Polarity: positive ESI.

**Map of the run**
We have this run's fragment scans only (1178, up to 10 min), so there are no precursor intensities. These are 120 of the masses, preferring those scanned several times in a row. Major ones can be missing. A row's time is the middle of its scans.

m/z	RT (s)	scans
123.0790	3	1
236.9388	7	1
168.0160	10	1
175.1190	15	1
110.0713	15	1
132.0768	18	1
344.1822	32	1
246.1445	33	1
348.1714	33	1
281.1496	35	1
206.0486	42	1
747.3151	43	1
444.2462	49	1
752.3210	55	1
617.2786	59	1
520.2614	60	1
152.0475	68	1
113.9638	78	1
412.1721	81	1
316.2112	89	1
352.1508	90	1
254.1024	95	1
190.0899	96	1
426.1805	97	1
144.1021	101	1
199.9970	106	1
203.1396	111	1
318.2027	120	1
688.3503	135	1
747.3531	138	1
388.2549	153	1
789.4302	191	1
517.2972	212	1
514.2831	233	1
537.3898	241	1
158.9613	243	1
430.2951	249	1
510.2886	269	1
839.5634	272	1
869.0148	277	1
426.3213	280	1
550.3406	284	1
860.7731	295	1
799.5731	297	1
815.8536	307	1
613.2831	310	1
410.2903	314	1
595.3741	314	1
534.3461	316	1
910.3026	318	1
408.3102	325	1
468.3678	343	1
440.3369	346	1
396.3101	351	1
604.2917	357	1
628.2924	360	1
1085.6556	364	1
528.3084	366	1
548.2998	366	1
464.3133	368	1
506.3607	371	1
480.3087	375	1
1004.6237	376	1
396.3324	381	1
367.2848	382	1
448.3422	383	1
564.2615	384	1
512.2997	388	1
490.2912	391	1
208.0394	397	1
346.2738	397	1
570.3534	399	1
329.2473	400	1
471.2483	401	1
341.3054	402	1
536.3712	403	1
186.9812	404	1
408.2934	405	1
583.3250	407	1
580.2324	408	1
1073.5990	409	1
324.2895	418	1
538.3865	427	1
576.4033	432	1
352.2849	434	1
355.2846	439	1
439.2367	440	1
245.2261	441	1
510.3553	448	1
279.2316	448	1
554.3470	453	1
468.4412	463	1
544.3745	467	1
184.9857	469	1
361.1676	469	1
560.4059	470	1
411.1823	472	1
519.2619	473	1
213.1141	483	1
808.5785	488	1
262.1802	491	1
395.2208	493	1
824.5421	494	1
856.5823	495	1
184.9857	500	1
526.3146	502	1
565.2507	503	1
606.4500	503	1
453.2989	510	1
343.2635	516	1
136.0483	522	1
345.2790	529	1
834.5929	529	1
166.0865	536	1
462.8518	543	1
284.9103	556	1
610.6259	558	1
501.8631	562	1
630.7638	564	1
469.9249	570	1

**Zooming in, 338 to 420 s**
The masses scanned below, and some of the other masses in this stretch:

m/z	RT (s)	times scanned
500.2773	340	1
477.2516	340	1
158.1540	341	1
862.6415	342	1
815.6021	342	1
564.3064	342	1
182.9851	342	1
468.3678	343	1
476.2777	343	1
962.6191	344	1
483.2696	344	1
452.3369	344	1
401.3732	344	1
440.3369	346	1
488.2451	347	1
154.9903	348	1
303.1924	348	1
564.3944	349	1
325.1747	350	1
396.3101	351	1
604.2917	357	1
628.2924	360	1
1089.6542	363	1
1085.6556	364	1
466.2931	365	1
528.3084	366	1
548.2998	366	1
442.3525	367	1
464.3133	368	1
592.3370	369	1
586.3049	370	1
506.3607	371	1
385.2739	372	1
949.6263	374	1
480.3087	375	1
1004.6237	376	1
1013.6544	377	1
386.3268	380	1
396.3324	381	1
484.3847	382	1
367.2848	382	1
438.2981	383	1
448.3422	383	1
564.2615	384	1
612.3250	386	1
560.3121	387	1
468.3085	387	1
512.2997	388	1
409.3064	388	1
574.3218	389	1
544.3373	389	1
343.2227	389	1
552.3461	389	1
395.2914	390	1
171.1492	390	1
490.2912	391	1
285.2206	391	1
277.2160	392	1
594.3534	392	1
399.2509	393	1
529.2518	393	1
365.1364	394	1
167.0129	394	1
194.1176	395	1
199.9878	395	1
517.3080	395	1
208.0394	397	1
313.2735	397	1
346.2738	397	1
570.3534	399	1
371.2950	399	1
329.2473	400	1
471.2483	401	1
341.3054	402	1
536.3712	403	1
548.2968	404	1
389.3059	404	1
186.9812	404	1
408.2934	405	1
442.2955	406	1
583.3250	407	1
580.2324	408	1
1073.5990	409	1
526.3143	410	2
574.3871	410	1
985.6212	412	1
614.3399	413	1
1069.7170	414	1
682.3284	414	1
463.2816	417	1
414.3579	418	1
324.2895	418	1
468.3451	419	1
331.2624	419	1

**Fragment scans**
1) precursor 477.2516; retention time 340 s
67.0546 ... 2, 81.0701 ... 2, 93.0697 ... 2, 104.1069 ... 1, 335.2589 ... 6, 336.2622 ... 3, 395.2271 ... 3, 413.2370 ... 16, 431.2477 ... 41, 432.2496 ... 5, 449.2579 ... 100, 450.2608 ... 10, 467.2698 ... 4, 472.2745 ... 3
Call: Tentative formulas, best first: C25H38N2O5P+, score 0.68; C26H38ClN2O4+, score 0.20. The first would be C25H37N2O5P as [M+H]+. If C25H38N2O5P+: assigned ions: 449.2579 C24H38N2O4P+, 431.2477 C24H36N2O3P+. Precursor loses CO to 449.2579, CH2O2 to 431.2477, CH2O2 + H2O to 413.2370.

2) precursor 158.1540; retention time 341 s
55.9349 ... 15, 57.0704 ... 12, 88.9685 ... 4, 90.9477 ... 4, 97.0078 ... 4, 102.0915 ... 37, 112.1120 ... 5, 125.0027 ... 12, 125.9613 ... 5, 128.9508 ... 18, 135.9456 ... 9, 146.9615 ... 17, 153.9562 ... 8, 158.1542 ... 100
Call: Ion C9H20NO+, likely [M+H]+ of C9H19NO; structure open.

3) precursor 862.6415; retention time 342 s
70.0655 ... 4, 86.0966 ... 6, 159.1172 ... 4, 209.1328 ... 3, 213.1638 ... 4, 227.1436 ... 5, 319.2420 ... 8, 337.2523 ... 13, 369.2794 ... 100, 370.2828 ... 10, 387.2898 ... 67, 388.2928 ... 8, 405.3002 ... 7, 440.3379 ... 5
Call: Ion formula probably C50H88NO10+. Another ion of the same compound would help confirm this.
Peaks:
70.0655: C4H8N+
86.0966: C5H12N+
213.1638: C16H21+
227.1436: C16H19O+
319.2420: C24H31+
337.2523: C24H33O+
369.2794: C25H37O2+
387.2898: C25H39O3+
405.3002: C25H41O4+
440.3379: C25H46NO5+

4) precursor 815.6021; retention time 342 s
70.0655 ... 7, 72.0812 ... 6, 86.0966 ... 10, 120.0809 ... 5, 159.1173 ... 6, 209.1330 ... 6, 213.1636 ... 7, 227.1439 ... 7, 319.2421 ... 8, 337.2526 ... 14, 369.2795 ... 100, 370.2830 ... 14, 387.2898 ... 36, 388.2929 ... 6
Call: Small ions: 159.1173 C12H15+, 120.0809 C8H10N+, 86.0966 C5H12N+, 72.0812 C4H10N+, 70.0655 C4H8N+.

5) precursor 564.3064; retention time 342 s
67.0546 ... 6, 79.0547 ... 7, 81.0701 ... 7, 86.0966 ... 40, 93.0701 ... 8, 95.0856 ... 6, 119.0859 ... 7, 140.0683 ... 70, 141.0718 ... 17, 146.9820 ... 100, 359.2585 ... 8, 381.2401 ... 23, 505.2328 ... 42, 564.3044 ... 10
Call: Likely the lipid LPC 20:5 (C28H48NO7P, [M+Na]+).
Peaks:
67.0546: C5H7+
79.0547: C6H7+
81.0701: C6H9+
86.0966: C5H12N+
93.0701: C7H9+
95.0856: C7H11+
119.0859: C9H11+
140.0683: C5H11NNaO2+
146.9820: C2H5NaO4P+
359.2585: C23H35O3+
505.2328: C25H39NaO7P+
564.3044: C28H48NNaO7P+ precursor

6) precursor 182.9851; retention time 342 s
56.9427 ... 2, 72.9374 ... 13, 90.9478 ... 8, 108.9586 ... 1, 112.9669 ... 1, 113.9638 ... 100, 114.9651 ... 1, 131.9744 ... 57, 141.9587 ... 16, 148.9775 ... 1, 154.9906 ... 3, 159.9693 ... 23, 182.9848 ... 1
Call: Reads as inorganic or metal-containing ion.

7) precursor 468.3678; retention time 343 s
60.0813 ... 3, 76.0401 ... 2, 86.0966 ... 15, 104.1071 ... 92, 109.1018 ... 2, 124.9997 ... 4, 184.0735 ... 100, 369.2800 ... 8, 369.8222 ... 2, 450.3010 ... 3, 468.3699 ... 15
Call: Small ions: 104.1071 C5H14NO+, 86.0966 C5H12N+.

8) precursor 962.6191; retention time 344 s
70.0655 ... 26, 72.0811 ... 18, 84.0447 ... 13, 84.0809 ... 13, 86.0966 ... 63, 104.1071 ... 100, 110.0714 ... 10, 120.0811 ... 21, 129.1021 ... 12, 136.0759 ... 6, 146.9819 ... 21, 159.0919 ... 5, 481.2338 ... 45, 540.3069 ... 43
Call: Small ions: 159.0919 C10H11N2+, 136.0759 C8H10NO+, 120.0811 C8H10N+, 110.0714 C5H8N3+, 104.1071 C5H14NO+, 86.0966 C5H12N+, 84.0809 C5H10N+, 84.0447 C4H6NO+, 72.0811 C4H10N+, 70.0655 C4H8N+.

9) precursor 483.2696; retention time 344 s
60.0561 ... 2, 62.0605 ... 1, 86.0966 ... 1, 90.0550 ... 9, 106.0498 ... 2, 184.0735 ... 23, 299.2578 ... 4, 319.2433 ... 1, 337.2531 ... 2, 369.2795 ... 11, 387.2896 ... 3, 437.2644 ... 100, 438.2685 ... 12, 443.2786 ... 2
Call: Precursor loses CH2O2 to 437.2644. Small ions: 90.0550 C3H8NO2+.

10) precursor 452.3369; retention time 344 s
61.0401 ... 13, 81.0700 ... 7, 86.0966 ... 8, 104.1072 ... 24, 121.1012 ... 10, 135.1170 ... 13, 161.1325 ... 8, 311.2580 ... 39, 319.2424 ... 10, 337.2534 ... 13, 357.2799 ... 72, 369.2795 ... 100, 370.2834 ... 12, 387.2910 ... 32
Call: Ion formula probably C26H46NO5+.
Peaks:
81.0700: C6H9+
121.1012: C9H13+
135.1170: C10H15+
161.1325: C12H17+
311.2580: C19H35O3+
319.2424: C24H31+
337.2534: C24H33O+
357.2799: C24H37O2+
369.2795: C25H37O2+
387.2910: C25H39O3+

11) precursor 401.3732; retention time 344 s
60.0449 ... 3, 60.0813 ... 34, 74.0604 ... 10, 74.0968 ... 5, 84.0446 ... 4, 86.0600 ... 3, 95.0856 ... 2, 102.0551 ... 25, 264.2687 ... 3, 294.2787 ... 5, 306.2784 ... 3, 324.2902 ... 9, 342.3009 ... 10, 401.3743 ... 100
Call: Ion formula probably C23H49N2O3+. This scan alone may not settle the call.
Peaks:
60.0449: C2H6NO+
60.0813: C3H10N+
74.0604: C3H8NO+
74.0968: C4H12N+
84.0446: C4H6NO+
86.0600: C4H8NO+
95.0856: C7H11+
102.0551: C4H8NO2+
306.2784: C20H36NO+
324.2902: C20H38NO2+
342.3009: C20H40NO3+
401.3743: C23H49N2O3+ precursor

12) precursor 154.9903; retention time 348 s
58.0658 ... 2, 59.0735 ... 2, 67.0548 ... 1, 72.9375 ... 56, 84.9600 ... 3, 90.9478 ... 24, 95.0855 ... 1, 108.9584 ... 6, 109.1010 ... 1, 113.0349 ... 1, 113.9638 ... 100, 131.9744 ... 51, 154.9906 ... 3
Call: Reads as inorganic or metal-containing ion.

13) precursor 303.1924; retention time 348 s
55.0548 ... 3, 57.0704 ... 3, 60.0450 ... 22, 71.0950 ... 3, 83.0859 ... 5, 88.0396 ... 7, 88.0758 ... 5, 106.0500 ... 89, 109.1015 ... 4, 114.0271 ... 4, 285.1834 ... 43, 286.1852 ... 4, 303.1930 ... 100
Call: Ion formula probably C17H28NaO3+. This scan alone may not settle the call.

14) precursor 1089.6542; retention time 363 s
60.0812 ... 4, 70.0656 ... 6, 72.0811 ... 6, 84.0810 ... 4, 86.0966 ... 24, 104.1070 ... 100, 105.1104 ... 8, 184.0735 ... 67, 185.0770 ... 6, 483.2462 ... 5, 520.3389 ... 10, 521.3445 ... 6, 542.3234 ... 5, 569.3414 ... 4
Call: Small ions: 104.1070 C5H14NO+, 86.0966 C5H12N+, 72.0811 C4H10N+, 70.0656 C4H8N+.

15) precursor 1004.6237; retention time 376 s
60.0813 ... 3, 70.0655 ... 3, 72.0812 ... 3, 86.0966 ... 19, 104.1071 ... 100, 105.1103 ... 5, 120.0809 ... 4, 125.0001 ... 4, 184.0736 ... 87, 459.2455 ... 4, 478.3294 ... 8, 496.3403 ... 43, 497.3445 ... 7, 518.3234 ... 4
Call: Small ions: 104.1071 C5H14NO+, 86.0966 C5H12N+.

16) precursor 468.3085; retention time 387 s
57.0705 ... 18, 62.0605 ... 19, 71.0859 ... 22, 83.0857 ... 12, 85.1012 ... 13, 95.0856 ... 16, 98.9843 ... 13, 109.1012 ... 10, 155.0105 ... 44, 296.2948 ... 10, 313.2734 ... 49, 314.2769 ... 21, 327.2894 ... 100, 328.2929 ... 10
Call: Level 3: LPE 17:0 | C22H46NO7P | [M+H]+.
Peaks:
57.0705: C4H9+
62.0605: C2H8NO+
71.0859: C5H11+
83.0857: C6H11+
85.1012: C6H13+
95.0856: C7H11+
98.9843: H4O4P+
109.1012: C8H13+
155.0105: C3H8O5P+
296.2948: C19H38NO+
313.2734: C19H37O3+
327.2894: C20H39O3+

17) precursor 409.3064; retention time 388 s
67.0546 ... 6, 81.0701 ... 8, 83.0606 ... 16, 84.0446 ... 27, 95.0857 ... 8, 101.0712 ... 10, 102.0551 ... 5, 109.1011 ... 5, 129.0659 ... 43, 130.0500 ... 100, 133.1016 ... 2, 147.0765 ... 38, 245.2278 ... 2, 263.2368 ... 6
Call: Tentatively the lipid FA 18:2 amide of glutamine (C23H40N2O4, [M+H]+).
Peaks:
67.0546: C5H7+
81.0701: C6H9+
83.0606: C4H7N2+
84.0446: C4H6NO+
95.0857: C7H11+
101.0712: C4H9N2O+
102.0551: C4H8NO2+
109.1011: C8H13+
129.0659: C5H9N2O2+
130.0500: C5H8NO3+
147.0765: C5H11N2O3+
263.2368: C18H31O+

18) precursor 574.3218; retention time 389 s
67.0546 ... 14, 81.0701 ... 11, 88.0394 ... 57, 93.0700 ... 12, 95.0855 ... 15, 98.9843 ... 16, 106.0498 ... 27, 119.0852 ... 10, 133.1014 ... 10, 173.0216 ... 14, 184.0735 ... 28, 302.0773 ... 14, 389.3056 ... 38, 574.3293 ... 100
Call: Small ions: 133.1014 C10H13+, 119.0852 C9H11+, 106.0498 C3H8NO3+, 95.0855 C7H11+, 93.0700 C7H9+, 88.0394 C3H6NO2+, 81.0701 C6H9+, 67.0546 C5H7+.

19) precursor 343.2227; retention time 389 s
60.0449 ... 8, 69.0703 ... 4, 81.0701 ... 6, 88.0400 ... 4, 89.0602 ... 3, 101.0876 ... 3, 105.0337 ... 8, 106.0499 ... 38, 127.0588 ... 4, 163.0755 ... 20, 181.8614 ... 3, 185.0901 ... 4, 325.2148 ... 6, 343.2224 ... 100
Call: Ion formula probably C17H31N2O5+. This scan alone may not settle the call.
Peaks:
60.0449: C2H6NO+
69.0703: C5H9+
81.0701: C6H9+
88.0400: C3H6NO2+
105.0337: C7H5O+
106.0499: C3H8NO3+
163.0755: C10H11O2+
343.2224: C17H31N2O5+ precursor
Possible structures for C17H30N2O5 [M+H]+ (probability):
C=CC(=O)NCCCCCCCCCCC(=O)NC(CO)C(=O)O (24%)
CCCCCCC=CCCCC(=O)NCC(=O)NC(CO)C(=O)O (in silico) (3%)
something else (73%)

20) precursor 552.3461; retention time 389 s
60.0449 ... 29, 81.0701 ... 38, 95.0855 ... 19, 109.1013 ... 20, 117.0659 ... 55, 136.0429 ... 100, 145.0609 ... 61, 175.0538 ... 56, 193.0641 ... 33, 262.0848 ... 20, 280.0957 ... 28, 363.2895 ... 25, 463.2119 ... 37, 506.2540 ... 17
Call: Small ions: 145.0609 C5H9N2O3+, 117.0659 C4H9N2O2+, 109.1013 C8H13+, 95.0855 C7H11+, 81.0701 C6H9+, 60.0449 C2H6NO+.

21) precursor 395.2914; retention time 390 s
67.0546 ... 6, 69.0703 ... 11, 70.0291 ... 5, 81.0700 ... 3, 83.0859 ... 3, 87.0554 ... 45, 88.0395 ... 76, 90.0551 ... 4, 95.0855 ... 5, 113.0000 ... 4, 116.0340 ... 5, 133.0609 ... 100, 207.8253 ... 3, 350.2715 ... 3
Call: Tentatively the lipid FA 18:2 amide of asparagine (C22H38N2O4, [M+H]+).
Peaks:
67.0546: C5H7+
69.0703: C5H9+
70.0291: C3H4NO+
87.0554: C3H7N2O+
88.0395: C3H6NO2+
95.0855: C7H11+
116.0340: C4H6NO3+
133.0609: C4H9N2O3+

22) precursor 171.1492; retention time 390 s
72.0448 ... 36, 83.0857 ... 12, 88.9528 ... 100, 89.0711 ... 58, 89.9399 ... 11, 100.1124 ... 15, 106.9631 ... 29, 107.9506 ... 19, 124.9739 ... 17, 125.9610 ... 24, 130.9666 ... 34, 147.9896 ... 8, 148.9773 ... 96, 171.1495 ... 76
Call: Ion C9H19N2O+, likely [M+H]+ of C9H18N2O; structure open. Much of the strong signal is not assigned to this ion.

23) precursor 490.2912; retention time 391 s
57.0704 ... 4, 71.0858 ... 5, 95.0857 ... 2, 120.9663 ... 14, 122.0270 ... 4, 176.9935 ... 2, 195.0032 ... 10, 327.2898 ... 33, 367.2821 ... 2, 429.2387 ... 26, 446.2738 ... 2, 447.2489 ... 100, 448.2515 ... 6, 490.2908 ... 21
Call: Appears at about the same time as scan 16, and the two masses fit one molecule, C22H46NO7P, as [M+H]+ there and [M+Na]+ here. Tentatively the lipid LPE 17:0 (C22H46NO7P, [M+Na]+).
Peaks:
57.0704: C4H9+
71.0858: C5H11+
195.0032: C3H9NaO6P+
327.2898: C20H39O3+
429.2387: C20H39NaO6P+
447.2489: C20H41NaO7P+
490.2908: C22H46NNaO7P+ precursor

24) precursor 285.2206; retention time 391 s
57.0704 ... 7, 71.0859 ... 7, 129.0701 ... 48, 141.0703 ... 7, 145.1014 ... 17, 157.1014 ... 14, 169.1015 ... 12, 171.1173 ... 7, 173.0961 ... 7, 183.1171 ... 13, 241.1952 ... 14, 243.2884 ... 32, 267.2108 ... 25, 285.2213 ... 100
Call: Ion formula C20H29O+; adduct and structure open. This scan alone may not settle the call.
Peaks:
57.0704: C4H9+
71.0859: C5H11+
129.0701: C10H9+
141.0703: C11H9+
145.1014: C11H13+
157.1014: C12H13+
169.1015: C13H13+
171.1173: C13H15+
173.0961: C12H13O+
183.1171: C14H15+
241.1952: C18H25+
267.2108: C20H27+
285.2213: C20H29O+ precursor

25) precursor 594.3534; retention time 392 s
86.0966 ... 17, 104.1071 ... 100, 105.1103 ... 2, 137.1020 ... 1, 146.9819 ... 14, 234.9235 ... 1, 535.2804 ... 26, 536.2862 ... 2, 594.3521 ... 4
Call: Tentatively the lipid LPC 22:4 (C30H54NO7P, [M+Na]+).
Peaks:
86.0966: C5H12N+
104.1071: C5H14NO+
146.9819: C2H5NaO4P+
535.2804: C27H45NaO7P+
594.3521: C30H54NNaO7P+ precursor

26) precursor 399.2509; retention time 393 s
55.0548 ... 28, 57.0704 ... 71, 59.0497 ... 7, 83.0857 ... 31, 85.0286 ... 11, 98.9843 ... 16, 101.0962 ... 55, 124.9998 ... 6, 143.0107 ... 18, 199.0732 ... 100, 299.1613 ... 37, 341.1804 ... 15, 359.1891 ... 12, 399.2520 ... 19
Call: Likely Tri(butoxyethyl)phosphate, CCCCOCCOP(=O)(OCCOCCCC)OCCOCCCC (C18H39O7P, [M+H]+).
Peaks:
55.0548: C4H7+
57.0704: C4H9+ (piece *CCCC)
59.0497: C3H7O+
83.0857: C6H11+
85.0286: C4H5O2+
98.9843: H4O4P+
101.0962: C6H13O+ (piece *CCOCCCC)
124.9998: C2H6O4P+
143.0107: C2H8O5P+
199.0732: C6H16O5P+
299.1613: C12H28O6P+ (piece *OP(=O)(OCCOCCCC)OCCOCCCC)
399.2520: C18H40O7P+ precursor
Possible structures for C18H39O7P [M+H]+ (probability):
Tri(butoxyethyl)phosphate, CCCCOCCOP(=O)(OCCOCCCC)OCCOCCCC (86%)
something else (14%)

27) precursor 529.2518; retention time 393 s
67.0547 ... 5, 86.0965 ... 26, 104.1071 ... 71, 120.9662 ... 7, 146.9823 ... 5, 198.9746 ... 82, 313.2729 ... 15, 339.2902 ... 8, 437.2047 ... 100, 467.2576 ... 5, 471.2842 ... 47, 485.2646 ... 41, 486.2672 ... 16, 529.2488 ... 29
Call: Small ions: 104.1071 C5H14NO+, 86.0965 C5H12N+.

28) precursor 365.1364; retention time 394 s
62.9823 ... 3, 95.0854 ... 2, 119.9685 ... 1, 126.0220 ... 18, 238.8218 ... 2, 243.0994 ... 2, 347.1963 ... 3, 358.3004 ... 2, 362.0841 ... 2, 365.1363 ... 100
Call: Ion formula probably C20H22NaO5+. This scan alone may not settle the call.

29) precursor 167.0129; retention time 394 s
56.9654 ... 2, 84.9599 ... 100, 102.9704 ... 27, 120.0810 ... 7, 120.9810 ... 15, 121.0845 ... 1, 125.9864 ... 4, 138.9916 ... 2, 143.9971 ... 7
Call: Reads as inorganic or metal-containing ion.

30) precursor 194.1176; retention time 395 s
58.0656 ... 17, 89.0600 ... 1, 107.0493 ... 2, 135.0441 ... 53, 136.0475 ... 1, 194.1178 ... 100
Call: Tentatively (4-carboxyphenyl)methyl-trimethylazanium, C[N+](C)(C)Cc1ccc(C(=O)O)cc1 (C11H16NO2, [M]+).
Peaks:
58.0656: C3H8N+
107.0493: C7H7O+
135.0441: C8H7O2+
194.1178: C11H16NO2+ precursor
Possible structures for C11H16NO2 [M]+ (probability):
(4-carboxyphenyl)methyl-trimethylazanium, C[N+](C)(C)Cc1ccc(C(=O)O)cc1 (58%)
(3-carboxyphenyl)methyl-trimethylazanium, C[N+](C)(C)Cc1cccc(C(=O)O)c1 (6%)
something else (36%)

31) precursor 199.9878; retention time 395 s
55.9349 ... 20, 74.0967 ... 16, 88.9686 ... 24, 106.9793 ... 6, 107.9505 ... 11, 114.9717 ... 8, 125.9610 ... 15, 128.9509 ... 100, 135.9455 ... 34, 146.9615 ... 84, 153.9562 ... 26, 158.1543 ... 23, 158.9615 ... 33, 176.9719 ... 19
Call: Reads as inorganic or metal-containing ion.

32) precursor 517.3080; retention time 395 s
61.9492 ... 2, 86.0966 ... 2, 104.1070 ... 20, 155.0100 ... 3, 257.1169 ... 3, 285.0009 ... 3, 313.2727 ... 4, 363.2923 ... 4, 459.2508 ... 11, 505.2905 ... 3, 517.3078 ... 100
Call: Small ions: 104.1070 C5H14NO+, 86.0966 C5H12N+.

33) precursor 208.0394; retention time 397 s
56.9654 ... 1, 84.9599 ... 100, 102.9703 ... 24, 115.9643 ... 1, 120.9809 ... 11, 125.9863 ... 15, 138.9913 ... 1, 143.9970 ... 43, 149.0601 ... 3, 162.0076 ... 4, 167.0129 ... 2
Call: Likely calcium adduct ion: CaC7H10N3O2+.

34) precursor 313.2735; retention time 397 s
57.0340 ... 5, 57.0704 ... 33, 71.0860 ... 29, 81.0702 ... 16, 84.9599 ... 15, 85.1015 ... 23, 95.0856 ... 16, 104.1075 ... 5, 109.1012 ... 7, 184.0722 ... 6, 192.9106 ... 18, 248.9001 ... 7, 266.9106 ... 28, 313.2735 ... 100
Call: Ion formula probably C19H37O3+. Possibly formed in the source.
Peaks:
57.0340: C3H5O+
57.0704: C4H9+
71.0860: C5H11+
81.0702: C6H9+
85.1015: C6H13+
95.0856: C7H11+
109.1012: C8H13+
313.2735: C19H37O3+ precursor

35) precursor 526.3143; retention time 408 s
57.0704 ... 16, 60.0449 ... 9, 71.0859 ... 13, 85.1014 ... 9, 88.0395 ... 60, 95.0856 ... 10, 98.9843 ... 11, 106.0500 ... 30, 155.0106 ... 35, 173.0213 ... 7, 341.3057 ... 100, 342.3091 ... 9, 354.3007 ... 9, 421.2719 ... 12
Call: Tentatively the lipid LPS 18:0 (C24H48NO9P, [M+H]+).
Peaks:
57.0704: C4H9+
60.0449: C2H6NO+
71.0859: C5H11+
85.1014: C6H13+
88.0395: C3H6NO2+
95.0856: C7H11+
98.9843: H4O4P+
106.0500: C3H8NO3+
155.0106: C3H8O5P+
173.0213: C3H10O6P+
341.3057: C21H41O3+
354.3007: C21H40NO3+
421.2719: C21H42O6P+

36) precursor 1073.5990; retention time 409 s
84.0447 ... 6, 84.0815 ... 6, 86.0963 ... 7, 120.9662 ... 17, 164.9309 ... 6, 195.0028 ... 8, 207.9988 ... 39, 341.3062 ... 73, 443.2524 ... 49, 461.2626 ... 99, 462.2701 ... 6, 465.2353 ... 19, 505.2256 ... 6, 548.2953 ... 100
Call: Appears at about the same time as scan 35, and together they fit one molecule, C24H48NO9P, as [M+H]+ there and [2M+Na]+ here. The ion is then C48H96N2NaO18P2+.
Peaks:
84.0447: C4H6NO+
84.0815: C5H10N+
86.0963: C5H12N+
195.0028: C3H9NaO6P+
207.9988: C3H8NNaO6P+

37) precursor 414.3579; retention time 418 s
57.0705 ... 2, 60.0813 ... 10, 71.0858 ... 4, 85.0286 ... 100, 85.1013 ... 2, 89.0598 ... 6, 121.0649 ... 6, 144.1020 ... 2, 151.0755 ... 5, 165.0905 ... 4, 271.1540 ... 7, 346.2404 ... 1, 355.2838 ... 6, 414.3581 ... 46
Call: acylcarnitine; CAR 17:0; C24H47NO4; [M+H]+.
Peaks:
60.0813: C3H10N+
71.0858: C5H11+
85.0286: C4H5O2+
121.0649: C8H9O+
151.0755: C9H11O2+
355.2838: C21H39O4+
414.3581: C24H48NO4+ precursor

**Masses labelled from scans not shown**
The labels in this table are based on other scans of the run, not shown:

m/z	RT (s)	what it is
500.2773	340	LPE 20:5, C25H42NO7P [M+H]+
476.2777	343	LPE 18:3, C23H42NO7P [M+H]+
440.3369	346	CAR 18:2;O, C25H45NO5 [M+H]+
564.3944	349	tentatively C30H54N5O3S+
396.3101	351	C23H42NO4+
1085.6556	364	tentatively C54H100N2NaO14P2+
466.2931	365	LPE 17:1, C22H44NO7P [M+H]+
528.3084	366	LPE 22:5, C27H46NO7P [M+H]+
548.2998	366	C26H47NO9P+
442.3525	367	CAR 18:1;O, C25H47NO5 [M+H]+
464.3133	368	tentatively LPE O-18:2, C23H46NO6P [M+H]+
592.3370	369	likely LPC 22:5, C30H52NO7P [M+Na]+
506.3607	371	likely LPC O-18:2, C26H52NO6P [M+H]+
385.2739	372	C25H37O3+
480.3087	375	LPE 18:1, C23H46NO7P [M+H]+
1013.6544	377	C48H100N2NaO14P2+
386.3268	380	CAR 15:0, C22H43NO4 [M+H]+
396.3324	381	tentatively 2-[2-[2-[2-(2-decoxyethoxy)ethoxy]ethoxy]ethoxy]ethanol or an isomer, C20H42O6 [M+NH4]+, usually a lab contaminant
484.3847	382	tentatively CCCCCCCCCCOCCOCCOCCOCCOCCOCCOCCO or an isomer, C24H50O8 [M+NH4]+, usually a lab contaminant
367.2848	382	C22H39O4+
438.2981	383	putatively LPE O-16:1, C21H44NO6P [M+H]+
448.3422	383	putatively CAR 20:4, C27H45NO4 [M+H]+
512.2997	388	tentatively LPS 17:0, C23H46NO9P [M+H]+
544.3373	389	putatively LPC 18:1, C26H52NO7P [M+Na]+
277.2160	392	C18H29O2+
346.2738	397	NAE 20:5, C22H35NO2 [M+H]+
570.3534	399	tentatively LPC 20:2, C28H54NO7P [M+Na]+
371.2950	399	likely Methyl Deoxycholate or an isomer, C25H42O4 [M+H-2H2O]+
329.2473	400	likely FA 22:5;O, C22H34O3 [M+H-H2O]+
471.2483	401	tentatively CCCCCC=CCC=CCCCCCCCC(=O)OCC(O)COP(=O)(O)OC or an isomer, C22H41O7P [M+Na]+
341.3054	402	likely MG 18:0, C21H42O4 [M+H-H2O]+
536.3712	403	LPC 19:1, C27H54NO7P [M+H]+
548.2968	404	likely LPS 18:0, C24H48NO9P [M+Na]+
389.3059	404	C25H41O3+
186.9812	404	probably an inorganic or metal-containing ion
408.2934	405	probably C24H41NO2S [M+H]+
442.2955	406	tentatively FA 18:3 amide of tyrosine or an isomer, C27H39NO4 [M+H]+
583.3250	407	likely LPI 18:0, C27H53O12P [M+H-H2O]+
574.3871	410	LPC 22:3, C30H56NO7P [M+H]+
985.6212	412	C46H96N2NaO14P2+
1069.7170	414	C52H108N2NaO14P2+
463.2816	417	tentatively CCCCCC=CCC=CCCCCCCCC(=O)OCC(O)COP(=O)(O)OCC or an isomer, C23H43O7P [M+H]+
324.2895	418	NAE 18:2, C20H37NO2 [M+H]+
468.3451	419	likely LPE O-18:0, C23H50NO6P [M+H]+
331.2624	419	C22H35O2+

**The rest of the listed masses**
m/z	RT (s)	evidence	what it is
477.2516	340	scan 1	unknown
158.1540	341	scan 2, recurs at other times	probably C9H19NO [M+H]+ (perhaps background, or a peak's tail)
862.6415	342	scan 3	tentatively C50H88NO10+
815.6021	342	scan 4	unknown
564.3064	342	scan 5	likely LPC 20:5, C28H48NO7P [M+Na]+
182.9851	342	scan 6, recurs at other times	probably an inorganic or metal-containing ion (perhaps background, or a peak's tail)
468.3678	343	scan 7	unknown
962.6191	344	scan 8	unknown
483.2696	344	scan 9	unknown
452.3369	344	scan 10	tentatively C26H46NO5+
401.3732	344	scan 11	tentatively C23H49N2O3+
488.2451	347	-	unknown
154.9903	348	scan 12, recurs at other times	probably an inorganic or metal-containing ion (perhaps background, or a peak's tail)
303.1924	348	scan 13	tentatively C17H28NaO3+
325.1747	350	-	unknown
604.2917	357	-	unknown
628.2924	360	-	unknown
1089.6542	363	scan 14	unknown
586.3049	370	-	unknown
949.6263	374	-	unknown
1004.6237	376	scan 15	unknown
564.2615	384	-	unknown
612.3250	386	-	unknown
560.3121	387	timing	probably [M+K]+ of the molecule that gives 544.3373 (putatively LPC 18:1)
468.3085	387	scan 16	LPE 17:0, C22H46NO7P [M+H]+
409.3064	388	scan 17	tentatively FA 18:2 amide of glutamine, C23H40N2O4 [M+H]+
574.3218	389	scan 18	unknown
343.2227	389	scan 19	tentatively C17H31N2O5+
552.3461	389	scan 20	unknown
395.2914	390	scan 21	tentatively FA 18:2 amide of asparagine, C22H38N2O4 [M+H]+
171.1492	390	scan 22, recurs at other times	probably C9H18N2O [M+H]+ (the spectrum may be mixed) (perhaps background, or a peak's tail)
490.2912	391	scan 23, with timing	probably [M+Na]+ of the molecule that gives 468.3085 (LPE 17:0)
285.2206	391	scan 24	probably C20H29O+
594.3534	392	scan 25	tentatively LPC 22:4, C30H54NO7P [M+Na]+
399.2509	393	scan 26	likely Tri(butoxyethyl)phosphate, C18H39O7P [M+H]+, usually a lab contaminant
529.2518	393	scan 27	unknown
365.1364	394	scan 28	tentatively C20H22NaO5+
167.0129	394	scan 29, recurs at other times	probably an inorganic or metal-containing ion (perhaps background, or a peak's tail)
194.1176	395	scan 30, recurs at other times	tentatively (4-carboxyphenyl)methyl-trimethylazanium, C11H16NO2 [M]+, usually a lab contaminant (perhaps background, or a peak's tail)
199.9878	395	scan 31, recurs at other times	probably an inorganic or metal-containing ion (perhaps background, or a peak's tail)
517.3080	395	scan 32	unknown
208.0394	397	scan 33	probably a calcium adduct ion
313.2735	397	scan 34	tentatively C19H37O3+
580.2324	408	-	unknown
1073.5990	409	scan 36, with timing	probably [2M+Na]+ of the molecule that gives 526.3143 (tentatively LPS 18:0)
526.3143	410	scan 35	tentatively LPS 18:0, C24H48NO9P [M+H]+
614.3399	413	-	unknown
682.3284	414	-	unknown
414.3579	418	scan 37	CAR 17:0, C24H47NO4 [M+H]+

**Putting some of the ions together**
- At 387 s, 2 masses probably come from one molecule, LPE 17:0 (C22H46NO7P): 468.3085 [M+H]+ and 490.2912 [M+Na]+.
- At 389 s, 2 masses probably come from one molecule, putatively LPC 18:1 (C26H52NO7P): 544.3373 [M+Na]+ and 560.3121 [M+K]+.
- At 410 s, 2 masses probably come from one molecule, tentatively LPS 18:0 (C24H48NO9P): 526.3143 [M+H]+ and 1073.5990 [2M+Na]+.